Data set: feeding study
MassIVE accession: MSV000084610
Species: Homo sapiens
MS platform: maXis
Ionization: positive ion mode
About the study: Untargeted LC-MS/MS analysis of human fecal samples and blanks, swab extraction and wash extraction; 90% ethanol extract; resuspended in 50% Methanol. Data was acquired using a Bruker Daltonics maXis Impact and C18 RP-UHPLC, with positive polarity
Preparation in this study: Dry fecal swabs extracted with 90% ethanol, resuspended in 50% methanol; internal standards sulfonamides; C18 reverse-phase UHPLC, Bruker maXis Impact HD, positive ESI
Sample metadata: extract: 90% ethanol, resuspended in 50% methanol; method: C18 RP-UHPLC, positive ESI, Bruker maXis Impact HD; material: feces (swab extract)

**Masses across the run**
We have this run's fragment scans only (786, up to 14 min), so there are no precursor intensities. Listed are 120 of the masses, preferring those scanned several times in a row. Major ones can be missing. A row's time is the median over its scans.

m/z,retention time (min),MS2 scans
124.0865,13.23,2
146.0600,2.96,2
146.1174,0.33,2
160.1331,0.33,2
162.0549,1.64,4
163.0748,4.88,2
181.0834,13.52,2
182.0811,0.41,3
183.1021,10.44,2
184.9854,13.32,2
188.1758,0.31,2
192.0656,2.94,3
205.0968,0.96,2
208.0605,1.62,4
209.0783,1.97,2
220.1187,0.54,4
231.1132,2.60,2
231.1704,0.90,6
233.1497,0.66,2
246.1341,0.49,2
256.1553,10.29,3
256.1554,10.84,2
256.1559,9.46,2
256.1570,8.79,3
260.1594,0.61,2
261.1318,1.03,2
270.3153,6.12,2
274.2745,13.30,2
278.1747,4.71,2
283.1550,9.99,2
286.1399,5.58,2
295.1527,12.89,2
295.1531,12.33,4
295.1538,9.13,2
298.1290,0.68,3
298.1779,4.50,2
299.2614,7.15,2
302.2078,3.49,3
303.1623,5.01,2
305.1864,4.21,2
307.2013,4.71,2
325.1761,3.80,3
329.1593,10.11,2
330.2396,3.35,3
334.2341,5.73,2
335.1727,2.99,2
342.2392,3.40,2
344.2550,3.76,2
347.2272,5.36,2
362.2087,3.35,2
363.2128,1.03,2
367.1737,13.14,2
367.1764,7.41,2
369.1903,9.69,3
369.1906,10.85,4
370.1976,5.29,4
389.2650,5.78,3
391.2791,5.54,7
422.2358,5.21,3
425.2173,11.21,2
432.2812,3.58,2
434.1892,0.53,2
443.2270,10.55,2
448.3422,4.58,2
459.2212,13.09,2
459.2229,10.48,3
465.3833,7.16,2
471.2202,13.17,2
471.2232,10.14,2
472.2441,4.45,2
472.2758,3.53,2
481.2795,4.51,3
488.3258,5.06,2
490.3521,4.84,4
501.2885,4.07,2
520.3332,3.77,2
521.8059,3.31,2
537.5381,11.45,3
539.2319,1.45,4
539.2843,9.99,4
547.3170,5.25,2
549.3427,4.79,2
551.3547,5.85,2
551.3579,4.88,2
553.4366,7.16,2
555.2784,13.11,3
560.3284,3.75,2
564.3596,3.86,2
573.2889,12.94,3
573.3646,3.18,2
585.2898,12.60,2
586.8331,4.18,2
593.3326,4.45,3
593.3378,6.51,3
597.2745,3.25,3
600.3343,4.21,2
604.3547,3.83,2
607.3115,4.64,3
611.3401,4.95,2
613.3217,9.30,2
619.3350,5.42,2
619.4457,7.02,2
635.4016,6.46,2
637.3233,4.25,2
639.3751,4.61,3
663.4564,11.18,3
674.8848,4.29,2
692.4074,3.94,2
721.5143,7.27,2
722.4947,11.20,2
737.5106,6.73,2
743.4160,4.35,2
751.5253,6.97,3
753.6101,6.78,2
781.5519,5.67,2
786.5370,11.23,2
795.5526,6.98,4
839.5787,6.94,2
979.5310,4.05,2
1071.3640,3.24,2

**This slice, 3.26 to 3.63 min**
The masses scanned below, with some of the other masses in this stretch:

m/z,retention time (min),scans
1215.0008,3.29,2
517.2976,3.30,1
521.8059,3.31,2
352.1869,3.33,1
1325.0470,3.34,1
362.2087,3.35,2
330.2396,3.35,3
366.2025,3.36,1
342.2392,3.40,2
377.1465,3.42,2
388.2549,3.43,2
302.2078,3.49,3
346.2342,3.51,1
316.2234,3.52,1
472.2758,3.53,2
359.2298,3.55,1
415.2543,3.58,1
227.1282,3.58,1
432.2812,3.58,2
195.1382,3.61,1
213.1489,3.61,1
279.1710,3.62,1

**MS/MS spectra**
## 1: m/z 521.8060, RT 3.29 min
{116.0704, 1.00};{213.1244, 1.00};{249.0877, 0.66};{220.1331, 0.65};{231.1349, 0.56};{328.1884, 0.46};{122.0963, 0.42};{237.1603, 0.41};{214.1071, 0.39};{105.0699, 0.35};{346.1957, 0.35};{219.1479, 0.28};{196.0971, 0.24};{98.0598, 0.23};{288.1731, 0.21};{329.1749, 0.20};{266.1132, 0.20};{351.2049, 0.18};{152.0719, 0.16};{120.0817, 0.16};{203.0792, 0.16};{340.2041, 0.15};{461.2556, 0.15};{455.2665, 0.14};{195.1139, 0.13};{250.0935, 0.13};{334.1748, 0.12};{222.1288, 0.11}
By mass alone: 122.0963 C8H12N+, 120.0817 C8H10N+, 116.0704 C5H10NO2+, 105.0699 C8H9+. Commonly read as 120.0817 (phenylalanine immonium), though other structures fit. No formula scored well. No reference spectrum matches.

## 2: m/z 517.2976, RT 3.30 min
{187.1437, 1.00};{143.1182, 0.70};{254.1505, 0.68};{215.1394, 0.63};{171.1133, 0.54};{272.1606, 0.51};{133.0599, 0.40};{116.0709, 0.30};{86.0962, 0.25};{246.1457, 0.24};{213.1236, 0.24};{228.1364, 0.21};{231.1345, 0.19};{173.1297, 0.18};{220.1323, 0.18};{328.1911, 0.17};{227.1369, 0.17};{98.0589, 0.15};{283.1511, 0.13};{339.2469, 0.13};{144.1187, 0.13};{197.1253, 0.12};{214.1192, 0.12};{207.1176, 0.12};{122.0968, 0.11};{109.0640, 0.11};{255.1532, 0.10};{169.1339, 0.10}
By mass alone: 122.0968 C8H12N+, 116.0709 C5H10NO2+, 86.0962 C5H12N+. Commonly read as 86.0962 (leucine or isoleucine immonium), though other structures fit. No formula scored well. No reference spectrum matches.

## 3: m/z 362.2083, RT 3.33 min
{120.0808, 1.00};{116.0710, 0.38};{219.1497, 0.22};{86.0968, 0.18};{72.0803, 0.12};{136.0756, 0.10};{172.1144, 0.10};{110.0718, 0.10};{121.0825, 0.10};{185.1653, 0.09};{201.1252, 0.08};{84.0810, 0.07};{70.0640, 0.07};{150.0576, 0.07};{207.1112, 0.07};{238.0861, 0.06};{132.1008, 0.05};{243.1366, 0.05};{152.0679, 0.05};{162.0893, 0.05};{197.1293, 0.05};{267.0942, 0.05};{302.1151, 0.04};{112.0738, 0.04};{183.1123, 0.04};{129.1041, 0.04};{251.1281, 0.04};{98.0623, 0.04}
By mass alone: 120.0808 C8H10N+, 116.0710 C5H10NO2+, 86.0968 C5H12N+, 84.0810 C5H10N+, 72.0803 C4H10N+, 70.0640 C4H8N+. Commonly read as 120.0808 (phenylalanine immonium), 86.0968 (leucine or isoleucine immonium), though other structures fit. No formula scored well. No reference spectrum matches.

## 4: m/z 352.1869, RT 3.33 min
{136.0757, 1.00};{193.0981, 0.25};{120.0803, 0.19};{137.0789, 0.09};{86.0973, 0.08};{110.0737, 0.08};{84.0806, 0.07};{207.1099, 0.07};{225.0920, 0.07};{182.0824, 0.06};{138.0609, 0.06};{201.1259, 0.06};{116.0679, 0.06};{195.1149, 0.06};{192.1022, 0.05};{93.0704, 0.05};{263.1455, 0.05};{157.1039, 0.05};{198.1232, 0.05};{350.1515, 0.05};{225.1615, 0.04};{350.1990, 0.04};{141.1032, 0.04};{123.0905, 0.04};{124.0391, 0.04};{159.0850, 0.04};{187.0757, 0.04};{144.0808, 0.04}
Likely formula C17H25N3O5 ([M+H]+, ion C17H26N3O5+). (p = 0.81).
Chance of each structure for C17H25N3O5 [M+H]+:
- Gly-Tyr-Leu, CC(C)CC(NC(=O)C(Cc1ccc(O)cc1)NC(=O)CN)C(=O)O (23%)
- Gly-Tyr-Ile, CCC(C)C(NC(=O)C(Cc1ccc(O)cc1)NC(=O)CN)C(=O)O (10%)
- Tyr-Ala-Val, CC(NC(=O)C(N)Cc1ccc(O)cc1)C(=O)NC(C(=O)O)C(C)C (5%)
- Tyr-Gly-Leu, CC(C)CC(NC(=O)CNC(=O)C(N)Cc1ccc(O)cc1)C(=O)O (4%)
- Tyr-Leu-Gly, CC(C)CC(NC(=O)C(N)Cc1ccc(O)cc1)C(=O)NCC(=O)O (4%)
- other (54%)
Peaks:
- 84.0806: C5H10N+
- 86.0973: C5H12N+
- 93.0704: C7H9+
- 120.0803: C8H10N+
- 124.0391: C6H6NO2+
- 136.0757: C8H10NO+
- 141.1032: C7H13N2O+
- 182.0824: C9H12NO3+
- 187.0757: C12H11O2+
- 192.1022: C11H14NO2+
- 193.0981: C10H13N2O2+
- 195.1149: C15H15+
- 198.1232: C9H16N3O2+
- 225.0920: C15H13O2+
- 225.1615: C12H21N2O2+

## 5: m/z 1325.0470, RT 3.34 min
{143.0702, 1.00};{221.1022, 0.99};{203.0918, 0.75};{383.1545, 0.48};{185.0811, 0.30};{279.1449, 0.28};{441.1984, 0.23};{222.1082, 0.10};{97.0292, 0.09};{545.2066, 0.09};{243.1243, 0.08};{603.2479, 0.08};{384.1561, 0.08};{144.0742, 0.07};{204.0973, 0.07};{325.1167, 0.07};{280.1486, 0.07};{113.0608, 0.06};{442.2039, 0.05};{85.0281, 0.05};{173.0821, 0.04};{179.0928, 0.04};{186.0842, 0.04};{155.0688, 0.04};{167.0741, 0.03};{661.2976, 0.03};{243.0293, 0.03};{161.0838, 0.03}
By mass alone: 113.0608 C6H9O2+, 97.0292 C5H5O2+. No formula scored well. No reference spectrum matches.

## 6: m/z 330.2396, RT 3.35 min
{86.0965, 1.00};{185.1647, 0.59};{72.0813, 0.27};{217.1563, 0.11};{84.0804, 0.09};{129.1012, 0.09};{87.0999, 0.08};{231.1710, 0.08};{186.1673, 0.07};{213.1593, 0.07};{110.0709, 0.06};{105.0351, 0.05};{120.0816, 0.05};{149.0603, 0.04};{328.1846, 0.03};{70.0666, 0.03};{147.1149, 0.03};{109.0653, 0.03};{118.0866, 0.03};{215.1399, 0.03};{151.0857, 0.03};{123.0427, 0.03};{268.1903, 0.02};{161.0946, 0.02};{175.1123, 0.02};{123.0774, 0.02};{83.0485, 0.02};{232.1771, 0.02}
Likely formula C16H31N3O4 ([M+H]+, ion C16H32N3O4+). (p = 0.96).
Chance of each structure for C16H31N3O4 [M+H]+:
- Leu-Val-Val, CC(C)CC(N)C(=O)NC(C(=O)NC(C(=O)O)C(C)C)C(C)C (11%)
- Ile-Val-Val, CCC(C)C(N)C(=O)NC(C(=O)NC(C(=O)O)C(C)C)C(C)C (5%)
- Val-Ile-Val, CCC(C)C(NC(=O)C(N)C(C)C)C(=O)NC(C(=O)O)C(C)C (5%)
- Val-Leu-Val, CC(C)CC(NC(=O)C(N)C(C)C)C(=O)NC(C(=O)O)C(C)C (3%)
- other (76%)
Peaks:
- 72.0813: C4H10N+
- 84.0804: C5H10N+
- 86.0965: C5H12N+
- 110.0709: C5H8N3+
- 120.0816: C8H10N+
- 129.1012: C6H13N2O+
- 149.0603: C9H9O2+
- 185.1647: C10H21N2O+
- 213.1593: C11H21N2O2+
- 231.1710: C11H23N2O3+ loss of C5H9NO

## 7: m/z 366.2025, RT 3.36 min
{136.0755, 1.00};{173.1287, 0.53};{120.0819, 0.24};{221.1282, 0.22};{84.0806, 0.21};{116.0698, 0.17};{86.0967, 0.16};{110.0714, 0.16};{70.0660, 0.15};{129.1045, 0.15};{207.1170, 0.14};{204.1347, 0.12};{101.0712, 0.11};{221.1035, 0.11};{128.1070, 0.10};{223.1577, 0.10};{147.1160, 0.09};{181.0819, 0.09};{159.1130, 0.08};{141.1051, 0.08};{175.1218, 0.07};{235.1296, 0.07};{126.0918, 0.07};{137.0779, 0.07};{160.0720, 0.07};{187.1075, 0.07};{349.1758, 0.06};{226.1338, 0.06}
Ion formula probably C18H28N3O5+. (p = 0.80).
Chance of each structure for C18H27N3O5 [M+H]+:
- Tyr-Ala-Ile, CCC(C)C(NC(=O)C(C)NC(=O)C(N)Cc1ccc(O)cc1)C(=O)O (7%)
- Ala-Tyr-Ile, CCC(C)C(NC(=O)C(Cc1ccc(O)cc1)NC(=O)C(C)N)C(=O)O (4%)
- other (89%)
Peaks:
- 70.0660: C4H8N+
- 84.0806: C5H10N+
- 86.0967: C5H12N+
- 101.0712: C4H9N2O+
- 110.0714: C5H8N3+
- 116.0698: C5H10NO2+
- 120.0819: C8H10N+
- 126.0918: C7H12NO+
- 128.1070: C7H14NO+
- 136.0755: C8H10NO+
- 147.1160: C11H15+
- 159.1130: C7H15N2O2+
- 160.0720: C5H10N3O3+
- 173.1287: C8H17N2O2+
- 175.1218: C11H15N2+
- 181.0819: C5H13N2O5+
- 187.1075: C8H15N2O3+
- 204.1347: C8H18N3O3+
- 207.1170: C16H15+
- 221.1282: C12H17N2O2+
- 235.1296: C9H19N2O5+
- 349.1758: C18H25N2O5+ loss of NH3

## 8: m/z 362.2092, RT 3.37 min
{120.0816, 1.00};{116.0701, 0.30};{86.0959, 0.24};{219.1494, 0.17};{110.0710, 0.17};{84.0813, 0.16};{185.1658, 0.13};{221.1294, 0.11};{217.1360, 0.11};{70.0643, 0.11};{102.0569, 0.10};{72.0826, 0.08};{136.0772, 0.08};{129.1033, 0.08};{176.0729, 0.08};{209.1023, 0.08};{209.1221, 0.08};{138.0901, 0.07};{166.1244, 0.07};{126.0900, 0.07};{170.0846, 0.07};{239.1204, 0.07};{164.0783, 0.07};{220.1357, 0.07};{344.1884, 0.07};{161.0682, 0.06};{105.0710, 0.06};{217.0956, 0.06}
By mass alone: 129.1033 C6H13N2O+, 120.0816 C8H10N+, 116.0701 C5H10NO2+, 86.0959 C5H12N+, 84.0813 C5H10N+, 70.0643 C4H8N+. Commonly read as 120.0816 (phenylalanine immonium), 86.0959 (leucine or isoleucine immonium), 84.0813 (lysine or pipecolate immonium), though other structures fit. No formula scored well. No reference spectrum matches.

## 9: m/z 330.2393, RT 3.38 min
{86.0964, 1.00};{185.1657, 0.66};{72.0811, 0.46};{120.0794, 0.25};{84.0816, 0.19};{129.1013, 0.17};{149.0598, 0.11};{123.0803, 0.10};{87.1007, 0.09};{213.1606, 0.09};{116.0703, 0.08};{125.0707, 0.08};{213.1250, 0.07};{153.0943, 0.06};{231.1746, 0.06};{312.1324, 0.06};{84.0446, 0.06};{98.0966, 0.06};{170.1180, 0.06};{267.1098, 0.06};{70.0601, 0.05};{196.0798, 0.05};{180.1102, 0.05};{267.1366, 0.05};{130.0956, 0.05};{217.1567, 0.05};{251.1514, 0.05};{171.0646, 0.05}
Likely formula C16H31N3O4 ([M+H]+, ion C16H32N3O4+). (p = 0.92).
Chance of each structure for C16H31N3O4 [M+H]+:
- Leu-Val-Val, CC(C)CC(N)C(=O)NC(C(=O)NC(C(=O)O)C(C)C)C(C)C (11%)
- Ile-Val-Val, CCC(C)C(N)C(=O)NC(C(=O)NC(C(=O)O)C(C)C)C(C)C (5%)
- Val-Ile-Val, CCC(C)C(NC(=O)C(N)C(C)C)C(=O)NC(C(=O)O)C(C)C (5%)
- Val-Leu-Val, CC(C)CC(NC(=O)C(N)C(C)C)C(=O)NC(C(=O)O)C(C)C (3%)
- other (76%)
Peaks:
- 72.0811: C4H10N+
- 84.0446: C4H6NO+
- 84.0816: C5H10N+
- 86.0964: C5H12N+
- 98.0966: C6H12N+
- 116.0703: C5H10NO2+
- 120.0794: C8H10N+
- 125.0707: C6H9N2O+
- 129.1013: C6H13N2O+
- 149.0598: C9H9O2+
- 170.1180: C9H16NO2+
- 171.0646: C8H11O4+
- 185.1657: C10H21N2O+
- 213.1606: C11H21N2O2+

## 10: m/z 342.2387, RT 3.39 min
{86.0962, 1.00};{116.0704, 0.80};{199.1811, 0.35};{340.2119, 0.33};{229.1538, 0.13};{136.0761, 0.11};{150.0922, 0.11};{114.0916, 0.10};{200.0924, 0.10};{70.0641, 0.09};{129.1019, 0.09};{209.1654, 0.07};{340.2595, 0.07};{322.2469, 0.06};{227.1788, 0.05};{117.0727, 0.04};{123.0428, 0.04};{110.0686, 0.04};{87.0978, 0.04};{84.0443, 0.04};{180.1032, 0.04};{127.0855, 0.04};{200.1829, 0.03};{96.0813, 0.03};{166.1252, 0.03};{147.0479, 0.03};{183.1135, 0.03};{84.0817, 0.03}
Likely formula C17H31N3O4 ([M+H]+, ion C17H32N3O4+). (p = 0.94).
Chance of each structure for C17H31N3O4 [M+H]+:
- Ile-Ile-Pro, CCC(C)C(N)C(=O)NC(C(=O)N1CCCC1C(=O)O)C(C)CC (6%)
- Ile-Leu-Pro, CCC(C)C(N)C(=O)NC(CC(C)C)C(=O)N1CCCC1C(=O)O (4%)
- other (90%)
Peaks:
- 70.0641: C4H8N+
- 86.0962: C5H12N+
- 114.0916: C6H12NO+
- 116.0704: C5H10NO2+
- 129.1019: C6H13N2O+
- 136.0761: C8H10NO+
- 150.0922: C9H12NO+
- 199.1811: C11H23N2O+
- 200.0924: C9H14NO4+
- 209.1654: C12H21N2O+
- 229.1538: C11H21N2O3+

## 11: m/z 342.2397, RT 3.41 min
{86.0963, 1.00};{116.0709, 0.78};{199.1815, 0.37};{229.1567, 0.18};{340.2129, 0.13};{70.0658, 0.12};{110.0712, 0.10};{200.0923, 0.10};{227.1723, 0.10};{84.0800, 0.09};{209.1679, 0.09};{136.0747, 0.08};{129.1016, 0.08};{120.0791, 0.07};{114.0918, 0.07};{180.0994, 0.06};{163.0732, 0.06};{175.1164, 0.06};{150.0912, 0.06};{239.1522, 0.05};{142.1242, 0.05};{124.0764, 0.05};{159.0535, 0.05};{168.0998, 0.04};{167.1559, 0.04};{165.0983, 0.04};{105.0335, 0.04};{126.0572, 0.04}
[M+H]+ of C17H31N3O4; a weak lead is Ile-Ile-Pro, CCC(C)C(N)C(=O)NC(C(=O)N1CCCC1C(=O)O)C(C)CC or something close to it. (p = 0.52). Class: Carboxylic acids and derivatives.
Chance of each structure for C17H31N3O4 [M+H]+:
- Ile-Ile-Pro, CCC(C)C(N)C(=O)NC(C(=O)N1CCCC1C(=O)O)C(C)CC (23%)
- Ile-Leu-Pro, CCC(C)C(N)C(=O)NC(CC(C)C)C(=O)N1CCCC1C(=O)O (8%)
- Leu-Ile-Pro, CCC(C)C(NC(=O)C(N)CC(C)C)C(=O)N1CCCC1C(=O)O (5%)
- Leu-Leu-Pro, CC(C)CC(N)C(=O)NC(CC(C)C)C(=O)N1CCCC1C(=O)O (5%)
- other (59%)
Peaks:
- 70.0658: C4H8N+
- 84.0800: C5H10N+
- 86.0963: C5H12N+
- 105.0335: C7H5O+
- 110.0712: C5H8N3+
- 114.0918: C6H12NO+
- 116.0709: C5H10NO2+
- 124.0764: C7H10NO+
- 129.1016: C6H13N2O+
- 136.0747: C8H10NO+
- 150.0912: C9H12NO+
- 199.1815: C11H23N2O+
- 200.0923: C9H14NO4+
- 239.1522: C16H19N2+

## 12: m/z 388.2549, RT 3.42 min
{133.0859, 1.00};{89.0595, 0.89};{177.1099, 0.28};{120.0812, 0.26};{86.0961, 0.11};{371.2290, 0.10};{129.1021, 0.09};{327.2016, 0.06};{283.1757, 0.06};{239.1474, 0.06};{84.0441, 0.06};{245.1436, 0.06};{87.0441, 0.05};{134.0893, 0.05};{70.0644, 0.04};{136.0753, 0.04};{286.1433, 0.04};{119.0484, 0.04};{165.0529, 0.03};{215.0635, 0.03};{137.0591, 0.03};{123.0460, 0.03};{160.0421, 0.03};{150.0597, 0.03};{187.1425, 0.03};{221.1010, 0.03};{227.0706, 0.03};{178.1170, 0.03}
Ion formula C16H38NO9+; adduct and structure open. This scan alone may not settle the call. (p = 0.98).
Peaks:
- 87.0441: C4H7O2+
- 89.0595: C4H9O2+
- 133.0859: C6H13O3+
- 239.1474: C10H23O6+
- 283.1757: C12H27O7+
- 327.2016: C14H31O8+ loss of C2H7NO
- 371.2290: C16H35O9+ loss of NH3

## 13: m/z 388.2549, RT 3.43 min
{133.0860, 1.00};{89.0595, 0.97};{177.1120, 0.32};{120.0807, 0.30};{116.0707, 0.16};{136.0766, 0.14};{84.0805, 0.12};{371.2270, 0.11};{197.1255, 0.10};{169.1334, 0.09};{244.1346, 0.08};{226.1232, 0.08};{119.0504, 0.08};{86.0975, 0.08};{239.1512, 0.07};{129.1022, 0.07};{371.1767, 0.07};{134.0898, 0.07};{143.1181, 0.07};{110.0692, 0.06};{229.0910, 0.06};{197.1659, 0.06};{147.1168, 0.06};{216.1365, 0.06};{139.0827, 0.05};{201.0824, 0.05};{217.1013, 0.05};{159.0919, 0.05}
Ion formula probably C16H38NO9+. (p = 0.56).
Peaks:
- 89.0595: C4H9O2+
- 119.0504: C8H7O+
- 133.0860: C6H13O3+
- 147.1168: C11H15+
- 177.1120: C8H17O4+
- 229.0910: C7H17O8+
- 371.2270: C16H35O9+ loss of NH3

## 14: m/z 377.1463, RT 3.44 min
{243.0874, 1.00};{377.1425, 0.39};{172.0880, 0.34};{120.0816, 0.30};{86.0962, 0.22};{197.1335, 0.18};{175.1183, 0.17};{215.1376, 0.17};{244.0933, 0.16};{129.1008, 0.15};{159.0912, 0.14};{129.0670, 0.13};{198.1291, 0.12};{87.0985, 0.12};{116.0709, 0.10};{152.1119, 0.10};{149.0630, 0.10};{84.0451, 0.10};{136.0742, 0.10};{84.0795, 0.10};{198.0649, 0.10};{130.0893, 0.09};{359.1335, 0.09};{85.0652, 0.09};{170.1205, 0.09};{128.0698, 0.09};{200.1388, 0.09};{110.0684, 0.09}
Tentatively Riboflavin, Cc1cc2nc3c(=O)[nH]c(=O)nc-3n(CC(O)C(O)C(O)CO)c2cc1C (C17H20N4O6, [M+H]+). (p = 0.58). Class: Pteridines and derivatives.
Chance of each structure for C17H20N4O6 [M+H]+:
- Riboflavin, Cc1cc2nc3c(=O)[nH]c(=O)nc-3n(CC(O)C(O)C(O)CO)c2cc1C (58%)
- Cc1ccc2c(nc3c(=O)[nH]c(=O)nc-3n2CC(O)C(O)C(O)CO)c1C (10%)
- other (32%)
Peaks:
- 84.0451: C4H6NO+
- 84.0795: C5H10N+
- 85.0652: C5H9O+
- 86.0962: C5H12N+
- 116.0709: C5H10NO2+
- 120.0816: C8H10N+
- 128.0698: C6H10NO2+
- 129.0670: C5H9N2O2+
- 129.1008: C6H13N2O+
- 159.0912: C10H11N2+
- 175.1183: C6H15N4O2+
- 197.1335: C15H17+
- 198.0649: C11H8N3O+
- 198.1291: C14H16N+
- 359.1335: C17H19N4O5+ loss of H2O
- 377.1425: C17H21N4O6+ precursor

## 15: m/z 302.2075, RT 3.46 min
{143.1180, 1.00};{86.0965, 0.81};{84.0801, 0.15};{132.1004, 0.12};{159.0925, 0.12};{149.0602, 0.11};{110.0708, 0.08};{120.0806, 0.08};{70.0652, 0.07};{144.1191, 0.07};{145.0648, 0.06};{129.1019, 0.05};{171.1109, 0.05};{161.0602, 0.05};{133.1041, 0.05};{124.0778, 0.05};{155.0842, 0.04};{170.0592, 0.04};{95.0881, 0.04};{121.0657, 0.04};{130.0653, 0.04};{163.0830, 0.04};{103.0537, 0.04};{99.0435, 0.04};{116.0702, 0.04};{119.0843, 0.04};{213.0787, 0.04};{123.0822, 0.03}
Likely formula C14H27N3O4 ([M+H]+, ion C14H28N3O4+). (p = 0.95).
Peaks:
- 70.0652: C4H8N+
- 84.0801: C5H10N+
- 86.0965: C5H12N+
- 110.0708: C5H8N3+
- 120.0806: C8H10N+
- 129.1019: C6H13N2O+
- 132.1004: C6H14NO2+
- 143.1180: C7H15N2O+
- 145.0648: C10H9O+
- 149.0602: C9H9O2+
- 155.0842: C12H11+
- 159.0925: C10H11N2+
- 161.0602: C10H9O2+

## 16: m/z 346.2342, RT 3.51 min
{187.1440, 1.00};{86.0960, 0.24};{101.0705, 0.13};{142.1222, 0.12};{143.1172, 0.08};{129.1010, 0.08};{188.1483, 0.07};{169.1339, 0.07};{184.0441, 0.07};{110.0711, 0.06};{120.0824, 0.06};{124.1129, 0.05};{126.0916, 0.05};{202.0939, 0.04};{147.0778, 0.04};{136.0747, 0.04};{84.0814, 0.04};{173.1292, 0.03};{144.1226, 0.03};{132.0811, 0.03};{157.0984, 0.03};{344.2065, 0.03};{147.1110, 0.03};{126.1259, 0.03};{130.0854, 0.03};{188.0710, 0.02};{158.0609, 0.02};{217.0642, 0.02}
Likely formula C16H31N3O5 ([M+H]+, ion C16H32N3O5+). (p = 0.95).
Chance of each structure for C16H31N3O5 [M+H]+:
- Thr-Ile-Leu, CCC(C)C(NC(=O)C(N)C(C)O)C(=O)NC(CC(C)C)C(=O)O (10%)
- Thr-Ile-Ile, CCC(C)C(NC(=O)C(NC(=O)C(N)C(C)O)C(C)CC)C(=O)O (8%)
- Thr-Leu-Ile, CCC(C)C(NC(=O)C(CC(C)C)NC(=O)C(N)C(C)O)C(=O)O (5%)
- Thr-Leu-Leu, CC(C)CC(NC(=O)C(CC(C)C)NC(=O)C(N)C(C)O)C(=O)O (4%)
- other (73%)
Peaks:
- 86.0960: C5H12N+
- 101.0705: C4H9N2O+
- 110.0711: C5H8N3+
- 124.1129: C8H14N+
- 126.0916: C7H12NO+
- 129.1010: C6H13N2O+
- 142.1222: C8H16NO+
- 143.1172: C7H15N2O+
- 169.1339: C9H17N2O+
- 187.1440: C9H19N2O2+

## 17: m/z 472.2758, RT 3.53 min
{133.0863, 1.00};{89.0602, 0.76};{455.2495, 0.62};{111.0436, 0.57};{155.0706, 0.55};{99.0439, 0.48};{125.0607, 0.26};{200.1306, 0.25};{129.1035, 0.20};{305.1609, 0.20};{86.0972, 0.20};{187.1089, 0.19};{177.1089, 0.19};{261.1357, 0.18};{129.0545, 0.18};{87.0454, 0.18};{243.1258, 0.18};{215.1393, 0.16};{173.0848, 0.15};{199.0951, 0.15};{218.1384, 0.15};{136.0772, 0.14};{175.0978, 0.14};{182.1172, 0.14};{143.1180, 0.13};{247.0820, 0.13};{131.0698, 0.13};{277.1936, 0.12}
Likely formula C20H38O11 ([M+NH4]+, ion C20H42NO11+). (p = 0.86).
Chance of each structure for C20H38O11 [M+NH4]+:
- OCCOCCOCCOCCOC=COC=COCCOCCOCCOCCO (in silico) (6%)
- OCCOCCOCCOCCOC1COC2C(OCCOCCOCCO)COC12 (in silico) (4%)
- other (90%)
Peaks:
- 87.0454: C4H7O2+
- 89.0602: C4H9O2+
- 99.0439: C5H7O2+
- 111.0436: C6H7O2+
- 125.0607: C7H9O2+
- 129.0545: C6H9O3+
- 131.0698: C6H11O3+
- 133.0863: C6H13O3+
- 155.0706: C8H11O3+
- 175.0978: C8H15O4+
- 182.1172: C10H16NO2+
- 199.0951: C10H15O4+
- 218.1384: C10H20NO4+
- 247.0820: C10H15O7+
- 455.2495: C20H39O11+ loss of NH3

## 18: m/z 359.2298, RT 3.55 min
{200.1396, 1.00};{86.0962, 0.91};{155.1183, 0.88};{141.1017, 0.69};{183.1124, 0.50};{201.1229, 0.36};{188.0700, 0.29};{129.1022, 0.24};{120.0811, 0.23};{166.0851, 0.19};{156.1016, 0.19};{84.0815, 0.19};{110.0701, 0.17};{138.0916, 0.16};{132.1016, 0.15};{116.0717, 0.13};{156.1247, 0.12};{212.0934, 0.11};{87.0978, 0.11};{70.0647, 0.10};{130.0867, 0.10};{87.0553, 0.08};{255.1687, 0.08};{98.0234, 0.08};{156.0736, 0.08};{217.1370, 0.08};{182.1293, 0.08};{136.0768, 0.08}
[M+H]+ of C16H30N4O5; a weak lead is Asn-Ile-Leu, CCC(C)C(NC(=O)C(N)CC(N)=O)C(=O)NC(CC(C)C)C(=O)O or something close to it. (p = 0.52). Class: Polypeptides.
Peaks:
- 70.0647: C4H8N+
- 84.0815: C5H10N+
- 86.0962: C5H12N+
- 87.0553: C3H7N2O+
- 98.0234: C4H4NO2+
- 110.0701: C5H8N3+
- 116.0717: C5H10NO2+
- 120.0811: C8H10N+
- 129.1022: C6H13N2O+
- 130.0867: C6H12NO2+
- 132.1016: C6H14NO2+
- 136.0768: C8H10NO+
- 138.0916: C8H12NO+
- 141.1017: C7H13N2O+
- 155.1183: C8H15N2O+
- 156.1016: C8H14NO2+
- 166.0851: C9H12NO2+
- 182.1293: C9H16N3O+
- 183.1124: C9H15N2O2+
- 188.0700: C11H10NO2+
- 200.1396: C9H18N3O2+
- 201.1229: C9H17N2O3+
- 255.1687: C13H23N2O3+

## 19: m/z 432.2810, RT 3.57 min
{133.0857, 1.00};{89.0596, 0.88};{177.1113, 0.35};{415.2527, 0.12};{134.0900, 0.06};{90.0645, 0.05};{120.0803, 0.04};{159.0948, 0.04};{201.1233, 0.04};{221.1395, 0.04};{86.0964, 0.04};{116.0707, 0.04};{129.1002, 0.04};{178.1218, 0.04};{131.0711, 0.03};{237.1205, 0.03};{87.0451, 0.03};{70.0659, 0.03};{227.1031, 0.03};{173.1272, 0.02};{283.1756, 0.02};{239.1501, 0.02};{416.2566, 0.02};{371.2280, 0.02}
Likely Nonaethylene glycol, OCCOCCOCCOCCOCCOCCOCCOCCOCCO (C18H38O10, [M+NH4]+). (p = 0.86).
Chance of each structure for C18H38O10 [M+NH4]+:
- Nonaethylene glycol, OCCOCCOCCOCCOCCOCCOCCOCCOCCO (86%)
- other (14%)
Peaks:
- 89.0596: C4H9O2+
- 133.0857: C6H13O3+
- 177.1113: C8H17O4+
- 415.2527: C18H39O10+ loss of NH3

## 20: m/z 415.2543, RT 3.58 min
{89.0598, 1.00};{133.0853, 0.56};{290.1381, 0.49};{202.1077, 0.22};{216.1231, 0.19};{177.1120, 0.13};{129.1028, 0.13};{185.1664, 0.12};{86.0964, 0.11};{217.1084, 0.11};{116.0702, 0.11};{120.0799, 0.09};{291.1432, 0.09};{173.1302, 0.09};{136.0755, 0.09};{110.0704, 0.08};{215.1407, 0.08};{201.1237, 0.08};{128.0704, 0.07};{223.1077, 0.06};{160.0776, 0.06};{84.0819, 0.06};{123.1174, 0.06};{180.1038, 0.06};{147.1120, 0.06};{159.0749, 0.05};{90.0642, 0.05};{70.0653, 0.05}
Appears at about the same time as scan 19, and together they fit one molecule, C18H38O10, as [M+NH4]+ there and [M+H]+ here. From this scan alone: By mass alone: 147.1120 C6H15N2O2+, 123.1174 C9H15+, 116.0702 C5H10NO2+, 89.0598 C4H9O2+, 86.0964 C5H12N+, 84.0819 C5H10N+, 70.0653 C4H8N+. Commonly read as 89.0598 (polyethylene glycol unit), though other structures fit. No formula scored well. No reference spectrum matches.

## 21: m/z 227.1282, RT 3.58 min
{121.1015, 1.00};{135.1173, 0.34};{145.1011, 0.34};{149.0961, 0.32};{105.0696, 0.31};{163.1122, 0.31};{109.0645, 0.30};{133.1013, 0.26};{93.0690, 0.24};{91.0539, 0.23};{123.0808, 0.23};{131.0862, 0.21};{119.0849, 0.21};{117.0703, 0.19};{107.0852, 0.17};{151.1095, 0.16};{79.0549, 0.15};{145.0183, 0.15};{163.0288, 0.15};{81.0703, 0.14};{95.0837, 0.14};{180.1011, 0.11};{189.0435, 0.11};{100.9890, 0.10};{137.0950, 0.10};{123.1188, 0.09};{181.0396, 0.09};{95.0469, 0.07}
Likely formula C12H18O4 ([M+H]+, ion C12H19O4+). (p = 0.88).
Chance of each structure for C12H18O4 [M+H]+:
- 12-hydroxyjasmonic acid, O=C(O)CC1CCC(=O)C1CC=CCCO (15%)
- 5-[4-(5-oxooxolan-2-yl)butyl]oxolan-2-one, O=C1CCC(CCCCC2CCC(=O)O2)O1 (10%)
- 3-(2-oxo-1-oxaspiro[4.5]decan-4-yl)propanoic acid, O=C(O)CCC1CC(=O)OC12CCCCC2 (3%)
- other (72%)
Peaks:
- 79.0549: C6H7+
- 81.0703: C6H9+
- 91.0539: C7H7+
- 93.0690: C7H9+
- 105.0696: C8H9+
- 107.0852: C8H11+
- 109.0645: C7H9O+
- 117.0703: C9H9+
- 119.0849: C9H11+
- 121.1015: C9H13+
- 131.0862: C10H11+
- 133.1013: C10H13+ loss of C2H6O4
- 135.1173: C10H15+ loss of C2H4O4
- 137.0950: C9H13O+ loss of C3H6O3
- 145.1011: C11H13+
- 149.0961: C10H13O+ loss of C2H6O3
- 163.1122: C11H15O+ loss of CH2O2 + H2O

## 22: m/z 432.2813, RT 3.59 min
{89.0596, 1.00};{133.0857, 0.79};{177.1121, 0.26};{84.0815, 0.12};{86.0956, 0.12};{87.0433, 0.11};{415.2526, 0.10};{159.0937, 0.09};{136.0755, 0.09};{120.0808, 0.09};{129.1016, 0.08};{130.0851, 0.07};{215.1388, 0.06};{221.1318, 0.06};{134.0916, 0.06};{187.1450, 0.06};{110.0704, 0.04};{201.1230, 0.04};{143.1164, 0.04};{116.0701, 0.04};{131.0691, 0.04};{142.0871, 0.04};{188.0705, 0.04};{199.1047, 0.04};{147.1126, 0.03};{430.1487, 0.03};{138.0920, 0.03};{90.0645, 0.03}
Likely Nonaethylene glycol, OCCOCCOCCOCCOCCOCCOCCOCCOCCO (C18H38O10, [M+NH4]+). (p = 0.82).
Chance of each structure for C18H38O10 [M+NH4]+:
- Nonaethylene glycol, OCCOCCOCCOCCOCCOCCOCCOCCOCCO (82%)
- other (18%)
Peaks:
- 87.0433: C4H7O2+
- 89.0596: C4H9O2+
- 133.0857: C6H13O3+
- 177.1121: C8H17O4+
- 221.1318: C17H17+
- 415.2526: C18H39O10+ loss of NH3

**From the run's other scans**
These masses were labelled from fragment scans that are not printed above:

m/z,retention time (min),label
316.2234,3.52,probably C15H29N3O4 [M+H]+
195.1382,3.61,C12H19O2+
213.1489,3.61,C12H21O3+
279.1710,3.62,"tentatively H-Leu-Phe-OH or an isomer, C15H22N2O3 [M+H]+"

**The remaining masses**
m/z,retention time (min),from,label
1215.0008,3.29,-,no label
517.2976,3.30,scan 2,no label
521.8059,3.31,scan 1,no label
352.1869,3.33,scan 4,probably C17H25N3O5 [M+H]+
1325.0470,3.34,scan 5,no label
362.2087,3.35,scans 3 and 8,no label
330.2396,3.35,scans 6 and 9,probably C16H31N3O4 [M+H]+
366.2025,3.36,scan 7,tentatively C18H28N3O5+
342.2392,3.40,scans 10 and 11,"tentatively Ile-Ile-Pro or an isomer, C17H31N3O4 [M+H]+"
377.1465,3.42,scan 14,"tentatively Riboflavin, C17H20N4O6 [M+H]+"
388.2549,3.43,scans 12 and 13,probably C16H38NO9+
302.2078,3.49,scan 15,probably C14H27N3O4 [M+H]+
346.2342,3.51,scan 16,probably C16H31N3O5 [M+H]+
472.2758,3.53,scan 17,"probably C20H38O11 [M+NH4]+, in a PEG-type series, so probably a contaminant"
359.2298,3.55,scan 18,"tentatively Asn-Ile-Leu or an isomer, C16H30N4O5 [M+H]+"
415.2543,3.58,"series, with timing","probably [M+H]+ of the molecule that gives 432.2812 (likely Nonaethylene glycol), usually a lab contaminant"
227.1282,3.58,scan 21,probably C12H18O4 [M+H]+
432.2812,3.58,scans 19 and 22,"likely Nonaethylene glycol, C18H38O10 [M+NH4]+, usually a lab contaminant"

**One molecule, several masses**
- At 3.58 min, 2 masses probably come from one molecule, likely Nonaethylene glycol (C18H38O10), usually a lab contaminant: 432.2812 [M+NH4]+ and 415.2543 [M+H]+.